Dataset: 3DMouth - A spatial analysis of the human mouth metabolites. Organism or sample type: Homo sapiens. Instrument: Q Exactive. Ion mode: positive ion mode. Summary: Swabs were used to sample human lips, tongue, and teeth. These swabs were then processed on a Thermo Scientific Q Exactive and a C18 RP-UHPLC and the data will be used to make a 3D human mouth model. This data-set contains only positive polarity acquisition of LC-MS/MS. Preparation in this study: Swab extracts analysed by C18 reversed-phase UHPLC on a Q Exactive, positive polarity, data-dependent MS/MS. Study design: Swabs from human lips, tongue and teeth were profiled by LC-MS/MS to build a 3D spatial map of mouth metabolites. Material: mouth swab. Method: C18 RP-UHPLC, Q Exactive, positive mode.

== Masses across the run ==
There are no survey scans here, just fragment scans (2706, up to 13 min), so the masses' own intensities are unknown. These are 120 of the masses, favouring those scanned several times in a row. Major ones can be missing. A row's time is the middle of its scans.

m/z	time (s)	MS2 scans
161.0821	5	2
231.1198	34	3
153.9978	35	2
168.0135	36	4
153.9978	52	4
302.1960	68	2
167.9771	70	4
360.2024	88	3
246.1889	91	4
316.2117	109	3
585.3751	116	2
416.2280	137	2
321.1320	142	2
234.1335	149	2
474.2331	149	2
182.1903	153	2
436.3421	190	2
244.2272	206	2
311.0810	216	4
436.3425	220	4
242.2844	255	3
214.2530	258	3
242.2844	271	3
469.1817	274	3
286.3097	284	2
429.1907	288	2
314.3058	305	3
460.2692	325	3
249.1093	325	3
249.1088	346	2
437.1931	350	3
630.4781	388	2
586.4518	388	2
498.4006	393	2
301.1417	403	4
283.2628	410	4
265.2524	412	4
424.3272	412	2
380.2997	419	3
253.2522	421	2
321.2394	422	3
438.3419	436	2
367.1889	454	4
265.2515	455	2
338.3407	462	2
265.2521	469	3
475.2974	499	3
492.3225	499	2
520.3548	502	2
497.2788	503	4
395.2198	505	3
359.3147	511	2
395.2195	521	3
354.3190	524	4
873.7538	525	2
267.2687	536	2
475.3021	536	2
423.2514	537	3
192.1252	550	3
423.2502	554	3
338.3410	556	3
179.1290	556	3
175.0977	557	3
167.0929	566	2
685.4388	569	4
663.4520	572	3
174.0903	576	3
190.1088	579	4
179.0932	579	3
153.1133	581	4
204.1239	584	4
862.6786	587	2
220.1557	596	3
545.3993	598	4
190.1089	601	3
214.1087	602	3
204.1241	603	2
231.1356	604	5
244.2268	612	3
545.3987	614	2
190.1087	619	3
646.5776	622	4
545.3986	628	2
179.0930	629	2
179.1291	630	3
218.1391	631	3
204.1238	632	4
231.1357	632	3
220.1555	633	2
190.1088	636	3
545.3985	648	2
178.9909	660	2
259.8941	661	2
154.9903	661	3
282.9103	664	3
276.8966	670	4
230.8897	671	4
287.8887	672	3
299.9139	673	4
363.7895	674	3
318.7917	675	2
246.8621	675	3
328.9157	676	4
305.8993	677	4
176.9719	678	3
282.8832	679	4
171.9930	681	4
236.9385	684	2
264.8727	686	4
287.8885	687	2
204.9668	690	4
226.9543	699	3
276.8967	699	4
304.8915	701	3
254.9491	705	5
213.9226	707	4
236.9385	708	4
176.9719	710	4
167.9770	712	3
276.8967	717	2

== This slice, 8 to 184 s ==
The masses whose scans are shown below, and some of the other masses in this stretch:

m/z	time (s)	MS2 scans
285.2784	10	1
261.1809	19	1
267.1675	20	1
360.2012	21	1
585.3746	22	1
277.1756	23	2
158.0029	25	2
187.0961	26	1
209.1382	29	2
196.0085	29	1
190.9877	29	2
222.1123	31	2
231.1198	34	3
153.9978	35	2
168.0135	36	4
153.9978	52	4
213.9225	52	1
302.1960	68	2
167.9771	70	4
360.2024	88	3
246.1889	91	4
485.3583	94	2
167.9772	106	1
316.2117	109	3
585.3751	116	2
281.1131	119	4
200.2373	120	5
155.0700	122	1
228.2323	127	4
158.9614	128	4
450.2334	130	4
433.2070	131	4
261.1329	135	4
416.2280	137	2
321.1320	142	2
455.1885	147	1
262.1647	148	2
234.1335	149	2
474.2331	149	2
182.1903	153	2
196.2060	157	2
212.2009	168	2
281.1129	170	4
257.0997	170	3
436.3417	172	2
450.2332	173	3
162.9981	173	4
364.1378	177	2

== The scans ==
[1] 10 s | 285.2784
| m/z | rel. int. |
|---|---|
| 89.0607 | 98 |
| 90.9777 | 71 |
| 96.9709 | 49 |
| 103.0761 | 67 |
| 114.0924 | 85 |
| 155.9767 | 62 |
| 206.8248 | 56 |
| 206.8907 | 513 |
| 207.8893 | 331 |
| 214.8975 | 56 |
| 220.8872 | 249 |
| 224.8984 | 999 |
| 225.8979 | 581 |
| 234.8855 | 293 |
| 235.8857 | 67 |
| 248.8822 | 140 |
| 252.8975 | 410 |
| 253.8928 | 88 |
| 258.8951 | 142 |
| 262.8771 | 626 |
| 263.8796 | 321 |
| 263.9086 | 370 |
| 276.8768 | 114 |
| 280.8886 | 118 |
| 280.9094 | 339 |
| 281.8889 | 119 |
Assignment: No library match. Formula: undetermined. Fragments with one fitting formula: 103.0761 C5H11O2+, 89.0607 C4H9O2+.

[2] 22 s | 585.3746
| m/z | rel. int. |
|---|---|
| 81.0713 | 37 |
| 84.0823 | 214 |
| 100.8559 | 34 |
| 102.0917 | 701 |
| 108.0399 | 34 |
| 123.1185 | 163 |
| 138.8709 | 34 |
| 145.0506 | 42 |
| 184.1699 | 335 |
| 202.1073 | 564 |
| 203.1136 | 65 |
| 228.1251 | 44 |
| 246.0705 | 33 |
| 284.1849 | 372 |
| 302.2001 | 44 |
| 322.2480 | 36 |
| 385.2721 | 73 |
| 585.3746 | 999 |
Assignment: Best ion formula, uncertain: C30H53N2O9+. (p = 0.69).
Assigned peaks:
  m/z 102.0917 C5H12NO+
  m/z 145.0506 C6H9O4+
  m/z 184.1699 C11H22NO+
  m/z 202.1073 C9H16NO4+
  m/z 228.1251 C11H18NO4+
  m/z 385.2721 C20H37N2O5+
  m/z 585.3746 C30H53N2O9+ precursor
Ranked candidates for C30H52N2O9 [M+H]+:
  CC1(C)CC(OC(=O)CCC(=O)OC2CC(C)(C)N(CCOC(=O)CCC(=O)O)C(C)(C)C2)CC(C)(C)N1CCO (in silico), p=10%
  not listed, p=90%

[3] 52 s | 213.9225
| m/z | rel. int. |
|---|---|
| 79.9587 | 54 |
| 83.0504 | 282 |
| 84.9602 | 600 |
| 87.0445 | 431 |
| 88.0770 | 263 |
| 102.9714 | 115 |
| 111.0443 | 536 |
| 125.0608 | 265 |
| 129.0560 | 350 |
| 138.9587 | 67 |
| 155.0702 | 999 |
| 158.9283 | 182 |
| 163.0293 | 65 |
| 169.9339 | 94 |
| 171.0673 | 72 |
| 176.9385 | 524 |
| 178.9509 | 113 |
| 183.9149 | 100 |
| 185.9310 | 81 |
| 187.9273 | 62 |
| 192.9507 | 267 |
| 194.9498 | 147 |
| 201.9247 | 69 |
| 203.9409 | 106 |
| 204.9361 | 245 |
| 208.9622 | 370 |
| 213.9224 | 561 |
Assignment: Likely iron adduct ion: FeC5H3N2O2Cl+. (p = 0.87)

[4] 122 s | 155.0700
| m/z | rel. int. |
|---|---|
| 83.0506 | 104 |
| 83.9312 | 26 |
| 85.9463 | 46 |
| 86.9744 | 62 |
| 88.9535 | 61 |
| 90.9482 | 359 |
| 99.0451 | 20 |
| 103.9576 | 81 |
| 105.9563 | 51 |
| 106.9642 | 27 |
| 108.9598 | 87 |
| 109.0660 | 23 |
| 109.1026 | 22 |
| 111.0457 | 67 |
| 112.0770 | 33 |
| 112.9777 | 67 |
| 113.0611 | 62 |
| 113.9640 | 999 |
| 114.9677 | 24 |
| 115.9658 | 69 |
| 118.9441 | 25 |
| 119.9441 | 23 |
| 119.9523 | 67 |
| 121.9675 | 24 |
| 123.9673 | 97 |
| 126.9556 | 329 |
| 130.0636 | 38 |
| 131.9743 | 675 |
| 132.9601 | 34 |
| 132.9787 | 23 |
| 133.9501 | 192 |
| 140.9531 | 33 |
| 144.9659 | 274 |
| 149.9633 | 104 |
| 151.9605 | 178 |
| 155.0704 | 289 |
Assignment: Best ion formula, uncertain: C8H11O3+. May be an in-source fragment. Much of the strong signal is not assigned to this ion.

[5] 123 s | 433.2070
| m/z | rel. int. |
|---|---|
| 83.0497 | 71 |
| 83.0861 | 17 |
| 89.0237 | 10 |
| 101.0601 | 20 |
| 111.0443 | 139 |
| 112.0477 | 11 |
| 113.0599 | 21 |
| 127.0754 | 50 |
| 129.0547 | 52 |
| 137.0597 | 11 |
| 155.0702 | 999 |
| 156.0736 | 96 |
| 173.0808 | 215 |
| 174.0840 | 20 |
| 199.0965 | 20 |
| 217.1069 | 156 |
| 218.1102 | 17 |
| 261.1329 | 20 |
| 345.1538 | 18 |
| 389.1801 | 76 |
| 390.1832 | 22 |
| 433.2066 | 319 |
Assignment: [M+H]+ of C20H32O10; best candidate, uncertain: 1,4,7,14,17,20-hexaoxacyclohexacosane-8,13,21,26-tetrone, O=C1CCCCC(=O)OCCOCCOC(=O)CCCCC(=O)OCCOCCO1. (p = 0.67). Class: Carboxylic acids and derivatives.
Assigned peaks:
  m/z 83.0497 C5H7O+
  m/z 111.0443 C6H7O2+
  m/z 127.0754 C7H11O2+
  m/z 129.0547 C6H9O3+
  m/z 173.0808 C8H13O4+
  m/z 217.1069 C10H17O5+
  m/z 433.2066 C20H33O10+ precursor
Ranked candidates for C20H32O10 [M+H]+:
  1,4,7,14,17,20-hexaoxacyclohexacosane-8,13,21,26-tetrone, O=C1CCCCC(=O)OCCOCCOC(=O)CCCCC(=O)OCCOCCO1, p=67%
  not listed, p=33%

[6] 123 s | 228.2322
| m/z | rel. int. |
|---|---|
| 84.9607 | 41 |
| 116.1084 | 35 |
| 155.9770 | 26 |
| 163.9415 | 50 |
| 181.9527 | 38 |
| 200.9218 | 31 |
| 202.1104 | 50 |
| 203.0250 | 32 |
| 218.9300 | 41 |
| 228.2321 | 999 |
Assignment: Best ion formula, uncertain: C14H30NO+. A better scan would help confirm this.

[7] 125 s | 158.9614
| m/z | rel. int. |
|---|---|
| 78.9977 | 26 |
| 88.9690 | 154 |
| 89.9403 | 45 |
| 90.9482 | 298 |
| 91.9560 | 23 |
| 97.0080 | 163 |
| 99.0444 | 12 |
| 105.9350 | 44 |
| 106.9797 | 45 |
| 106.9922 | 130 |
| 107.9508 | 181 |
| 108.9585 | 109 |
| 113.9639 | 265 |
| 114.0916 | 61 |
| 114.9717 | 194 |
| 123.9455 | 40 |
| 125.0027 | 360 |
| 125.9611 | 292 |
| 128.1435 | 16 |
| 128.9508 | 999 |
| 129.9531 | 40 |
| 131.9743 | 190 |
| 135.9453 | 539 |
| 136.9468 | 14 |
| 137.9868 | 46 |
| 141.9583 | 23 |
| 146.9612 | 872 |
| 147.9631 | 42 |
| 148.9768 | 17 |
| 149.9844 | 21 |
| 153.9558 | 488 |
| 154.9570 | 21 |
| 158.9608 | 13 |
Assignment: Reads as salt cluster ion. (p = 0.80)

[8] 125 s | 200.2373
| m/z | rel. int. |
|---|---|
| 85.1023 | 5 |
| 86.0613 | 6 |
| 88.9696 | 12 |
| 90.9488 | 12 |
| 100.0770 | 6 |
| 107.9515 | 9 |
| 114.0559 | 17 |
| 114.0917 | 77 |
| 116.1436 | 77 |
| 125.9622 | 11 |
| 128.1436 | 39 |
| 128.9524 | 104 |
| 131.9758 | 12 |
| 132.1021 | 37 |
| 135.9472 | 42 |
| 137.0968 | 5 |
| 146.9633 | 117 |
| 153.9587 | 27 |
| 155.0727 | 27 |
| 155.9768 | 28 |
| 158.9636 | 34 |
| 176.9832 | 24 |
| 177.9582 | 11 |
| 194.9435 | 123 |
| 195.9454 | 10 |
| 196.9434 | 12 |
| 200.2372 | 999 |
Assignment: Composition C13H30N+; not identified further. A better scan would help confirm this.

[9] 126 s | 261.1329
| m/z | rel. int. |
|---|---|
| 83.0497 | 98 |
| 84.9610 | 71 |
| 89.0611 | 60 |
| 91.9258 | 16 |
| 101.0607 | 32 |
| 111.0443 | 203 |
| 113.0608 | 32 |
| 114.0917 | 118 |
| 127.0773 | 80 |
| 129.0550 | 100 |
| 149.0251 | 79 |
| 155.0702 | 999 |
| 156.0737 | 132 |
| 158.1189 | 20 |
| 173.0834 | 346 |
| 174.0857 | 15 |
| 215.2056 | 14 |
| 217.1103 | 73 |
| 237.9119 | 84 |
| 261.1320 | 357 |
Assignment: Likely magnesium adduct ion: MgC12H19N3O2+. (p = 0.65)

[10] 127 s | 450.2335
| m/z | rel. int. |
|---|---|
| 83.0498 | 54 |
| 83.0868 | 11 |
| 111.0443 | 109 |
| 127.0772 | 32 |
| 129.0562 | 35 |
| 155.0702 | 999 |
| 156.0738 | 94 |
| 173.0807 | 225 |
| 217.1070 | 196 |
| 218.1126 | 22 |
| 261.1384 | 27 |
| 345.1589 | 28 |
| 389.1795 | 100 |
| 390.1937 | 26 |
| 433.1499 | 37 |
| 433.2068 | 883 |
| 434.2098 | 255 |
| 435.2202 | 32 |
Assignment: [M+NH4]+ of C20H32O10, probably 1,4,7,14,17,20-hexaoxacyclohexacosane-8,13,21,26-tetrone, O=C1CCCCC(=O)OCCOCCOC(=O)CCCCC(=O)OCCOCCO1. (p = 0.74). Class: Carboxylic acids and derivatives.
Assigned peaks:
  m/z 83.0498 C5H7O+
  m/z 111.0443 C6H7O2+
  m/z 173.0807 C8H13O4+
  m/z 217.1070 C10H17O5+
  m/z 433.2068 C20H33O10+ (loss of NH3)
Ranked candidates for C20H32O10 [M+NH4]+:
  1,4,7,14,17,20-hexaoxacyclohexacosane-8,13,21,26-tetrone, O=C1CCCCC(=O)OCCOCCOC(=O)CCCCC(=O)OCCOCCO1, p=74%
  not listed, p=26%

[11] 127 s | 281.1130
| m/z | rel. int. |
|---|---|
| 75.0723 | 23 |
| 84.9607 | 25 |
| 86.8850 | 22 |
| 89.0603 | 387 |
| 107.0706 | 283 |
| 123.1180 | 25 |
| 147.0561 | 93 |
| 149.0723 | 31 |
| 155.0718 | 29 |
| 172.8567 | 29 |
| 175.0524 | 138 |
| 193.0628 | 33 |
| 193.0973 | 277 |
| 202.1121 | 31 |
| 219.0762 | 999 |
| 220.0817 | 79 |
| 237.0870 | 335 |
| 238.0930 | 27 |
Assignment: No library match. Formula: undetermined. Fragments with one fitting formula: 107.0706 C4H11O3+, 89.0603 C4H9O2+. Often a marker: 89.0603 (polyethylene glycol unit); isomers are possible.

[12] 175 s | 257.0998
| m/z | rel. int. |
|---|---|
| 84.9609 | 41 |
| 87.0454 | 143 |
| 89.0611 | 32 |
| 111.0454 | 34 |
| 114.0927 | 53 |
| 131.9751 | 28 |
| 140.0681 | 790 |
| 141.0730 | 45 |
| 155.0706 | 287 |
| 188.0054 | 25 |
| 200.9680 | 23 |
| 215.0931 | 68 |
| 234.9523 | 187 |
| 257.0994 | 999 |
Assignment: Composition C10H18NaO6+; not identified further. Another ion of the same compound would help confirm this.

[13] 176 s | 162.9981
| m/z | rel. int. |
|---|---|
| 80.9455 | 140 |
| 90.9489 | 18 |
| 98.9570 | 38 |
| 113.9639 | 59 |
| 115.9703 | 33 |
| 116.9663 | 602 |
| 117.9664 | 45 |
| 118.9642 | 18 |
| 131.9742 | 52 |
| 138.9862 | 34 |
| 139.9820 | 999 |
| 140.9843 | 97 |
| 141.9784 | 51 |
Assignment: Reads as inorganic or metal-containing ion. (p = 0.80)

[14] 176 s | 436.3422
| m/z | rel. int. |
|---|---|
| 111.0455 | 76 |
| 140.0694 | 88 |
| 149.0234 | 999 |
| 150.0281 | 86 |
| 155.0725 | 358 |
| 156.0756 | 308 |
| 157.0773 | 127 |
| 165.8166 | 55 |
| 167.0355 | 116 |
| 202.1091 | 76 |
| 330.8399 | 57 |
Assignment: Ion C26H46NO4+, likely [M+NH4]+ of C26H42O4; structure open. (p = 0.78). Class: Benzene and substituted derivatives. A better scan would help confirm this.
Assigned peaks:
  m/z 111.0455 C6H7O2+
  m/z 149.0234 C8H5O3+
  m/z 167.0355 C8H7O4+
  m/z 202.1091 C9H16NO4+
Ranked candidates for C26H42O4 [M+NH4]+:
  Dinonyl phthalate, CCCCCCCCCOC(=O)c1ccccc1C(=O)OCCCCCCCCC, p=7%
  dinonan-2-yl benzene-1,3-dicarboxylate, CCCCCCCC(C)OC(=O)c1cccc(C(=O)OC(C)CCCCCCC)c1, p=3%
  not listed, p=90%

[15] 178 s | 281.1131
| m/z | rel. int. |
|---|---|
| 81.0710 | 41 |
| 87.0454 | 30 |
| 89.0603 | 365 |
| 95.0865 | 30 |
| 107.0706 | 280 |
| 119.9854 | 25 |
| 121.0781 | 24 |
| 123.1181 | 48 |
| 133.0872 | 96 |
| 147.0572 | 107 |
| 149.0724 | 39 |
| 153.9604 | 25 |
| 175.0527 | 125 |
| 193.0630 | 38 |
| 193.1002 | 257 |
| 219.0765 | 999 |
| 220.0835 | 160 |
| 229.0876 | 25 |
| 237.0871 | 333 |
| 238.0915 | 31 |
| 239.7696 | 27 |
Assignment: Best ion formula, uncertain: C13H17N2O5+. A better scan would help confirm this. (p = 0.58).
Assigned peaks:
  m/z 81.0710 C6H9+
  m/z 89.0603 C4H9O2+
  m/z 107.0706 C4H11O3+
  m/z 123.1181 C9H15+
  m/z 133.0872 C6H13O3+
  m/z 219.0765 C11H11N2O3+ (loss of C2H6O2)
  m/z 237.0871 C11H13N2O4+ (loss of C2H4O)
Ranked candidates for C13H18N2O6 [M+H-H2O]+:
  Cc1ccc(NC(=O)OCCO)cc1NC(=O)OCCO, p=18%
  not listed, p=82%

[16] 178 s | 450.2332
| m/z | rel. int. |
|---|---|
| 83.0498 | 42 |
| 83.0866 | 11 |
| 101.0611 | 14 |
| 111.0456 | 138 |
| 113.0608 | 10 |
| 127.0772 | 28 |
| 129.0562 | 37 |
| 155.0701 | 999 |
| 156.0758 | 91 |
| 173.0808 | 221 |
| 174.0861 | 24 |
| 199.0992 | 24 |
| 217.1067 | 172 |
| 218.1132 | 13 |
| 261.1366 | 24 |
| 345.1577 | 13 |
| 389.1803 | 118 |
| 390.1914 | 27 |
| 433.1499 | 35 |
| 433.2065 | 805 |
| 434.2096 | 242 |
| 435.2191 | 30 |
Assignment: [M+NH4]+ of C20H32O10, probably 1,4,7,14,17,20-hexaoxacyclohexacosane-8,13,21,26-tetrone, O=C1CCCCC(=O)OCCOCCOC(=O)CCCCC(=O)OCCOCCO1. (p = 0.74). Class: Carboxylic acids and derivatives.
Assigned peaks:
  m/z 83.0498 C5H7O+
  m/z 111.0456 C6H7O2+
  m/z 173.0808 C8H13O4+
  m/z 389.1803 C18H29O9+ (loss of C2H7NO)
  m/z 433.2065 C20H33O10+ (loss of NH3)
Ranked candidates for C20H32O10 [M+NH4]+:
  1,4,7,14,17,20-hexaoxacyclohexacosane-8,13,21,26-tetrone, O=C1CCCCC(=O)OCCOCCOC(=O)CCCCC(=O)OCCOCCO1, p=74%
  not listed, p=26%

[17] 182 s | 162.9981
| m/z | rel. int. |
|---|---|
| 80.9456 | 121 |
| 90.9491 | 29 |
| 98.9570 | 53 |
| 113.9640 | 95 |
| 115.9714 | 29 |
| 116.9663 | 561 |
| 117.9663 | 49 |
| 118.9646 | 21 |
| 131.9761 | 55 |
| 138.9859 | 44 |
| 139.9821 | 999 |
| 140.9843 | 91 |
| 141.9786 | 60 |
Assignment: Reads as inorganic or metal-containing ion. (p = 0.80)

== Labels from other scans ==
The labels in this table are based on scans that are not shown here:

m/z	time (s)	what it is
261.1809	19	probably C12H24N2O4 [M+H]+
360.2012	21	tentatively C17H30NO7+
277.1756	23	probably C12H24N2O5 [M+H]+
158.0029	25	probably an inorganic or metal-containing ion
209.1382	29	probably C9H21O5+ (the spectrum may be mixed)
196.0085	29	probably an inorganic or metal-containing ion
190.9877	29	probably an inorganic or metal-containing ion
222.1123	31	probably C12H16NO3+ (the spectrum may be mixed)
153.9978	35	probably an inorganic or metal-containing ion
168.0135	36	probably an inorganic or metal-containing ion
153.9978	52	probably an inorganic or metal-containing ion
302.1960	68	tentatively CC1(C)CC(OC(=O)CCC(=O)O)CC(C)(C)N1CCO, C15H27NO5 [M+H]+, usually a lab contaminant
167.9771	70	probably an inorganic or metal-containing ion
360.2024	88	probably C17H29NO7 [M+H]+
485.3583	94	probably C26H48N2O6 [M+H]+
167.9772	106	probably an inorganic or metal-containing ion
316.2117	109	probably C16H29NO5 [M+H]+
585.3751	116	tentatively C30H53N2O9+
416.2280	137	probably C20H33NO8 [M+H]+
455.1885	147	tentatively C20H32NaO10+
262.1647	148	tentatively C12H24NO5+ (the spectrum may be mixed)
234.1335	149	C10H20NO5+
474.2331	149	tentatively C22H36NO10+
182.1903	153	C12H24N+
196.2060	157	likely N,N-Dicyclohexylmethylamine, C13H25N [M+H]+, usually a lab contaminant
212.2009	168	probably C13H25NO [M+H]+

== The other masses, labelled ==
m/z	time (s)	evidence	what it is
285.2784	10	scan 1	not assigned
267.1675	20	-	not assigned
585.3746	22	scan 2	tentatively C30H53N2O9+
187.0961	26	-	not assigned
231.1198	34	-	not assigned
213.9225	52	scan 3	probably an iron adduct ion
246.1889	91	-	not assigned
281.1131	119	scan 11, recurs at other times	not assigned (perhaps background, or a peak's tail)
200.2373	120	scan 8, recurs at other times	probably C13H30N+ (perhaps background, or a peak's tail)
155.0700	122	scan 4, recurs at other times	tentatively C8H11O3+ (the spectrum may be mixed) (perhaps background, or a peak's tail)
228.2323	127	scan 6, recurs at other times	tentatively C14H30NO+ (perhaps background, or a peak's tail)
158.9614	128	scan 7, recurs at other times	probably a salt cluster ion (perhaps background, or a peak's tail)
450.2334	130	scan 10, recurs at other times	likely 1,4,7,14,17,20-hexaoxacyclohexacosane-8,13,21,26-tetrone, C20H32O10 [M+NH4]+, usually a lab contaminant (perhaps background, or a peak's tail)
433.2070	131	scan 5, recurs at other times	tentatively 1,4,7,14,17,20-hexaoxacyclohexacosane-8,13,21,26-tetrone, C20H32O10 [M+H]+, usually a lab contaminant (perhaps background, or a peak's tail)
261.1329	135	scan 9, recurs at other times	probably a magnesium adduct ion (perhaps background, or a peak's tail)
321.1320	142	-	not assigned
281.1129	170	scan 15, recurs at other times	tentatively C13H17N2O5+ (perhaps background, or a peak's tail)
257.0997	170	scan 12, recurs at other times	probably C10H18NaO6+ (perhaps background, or a peak's tail)
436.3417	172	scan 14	probably C26H42O4 [M+NH4]+
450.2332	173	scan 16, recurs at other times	likely 1,4,7,14,17,20-hexaoxacyclohexacosane-8,13,21,26-tetrone, C20H32O10 [M+NH4]+, usually a lab contaminant (perhaps background, or a peak's tail)
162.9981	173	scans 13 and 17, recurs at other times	probably an inorganic or metal-containing ion (perhaps background, or a peak's tail)
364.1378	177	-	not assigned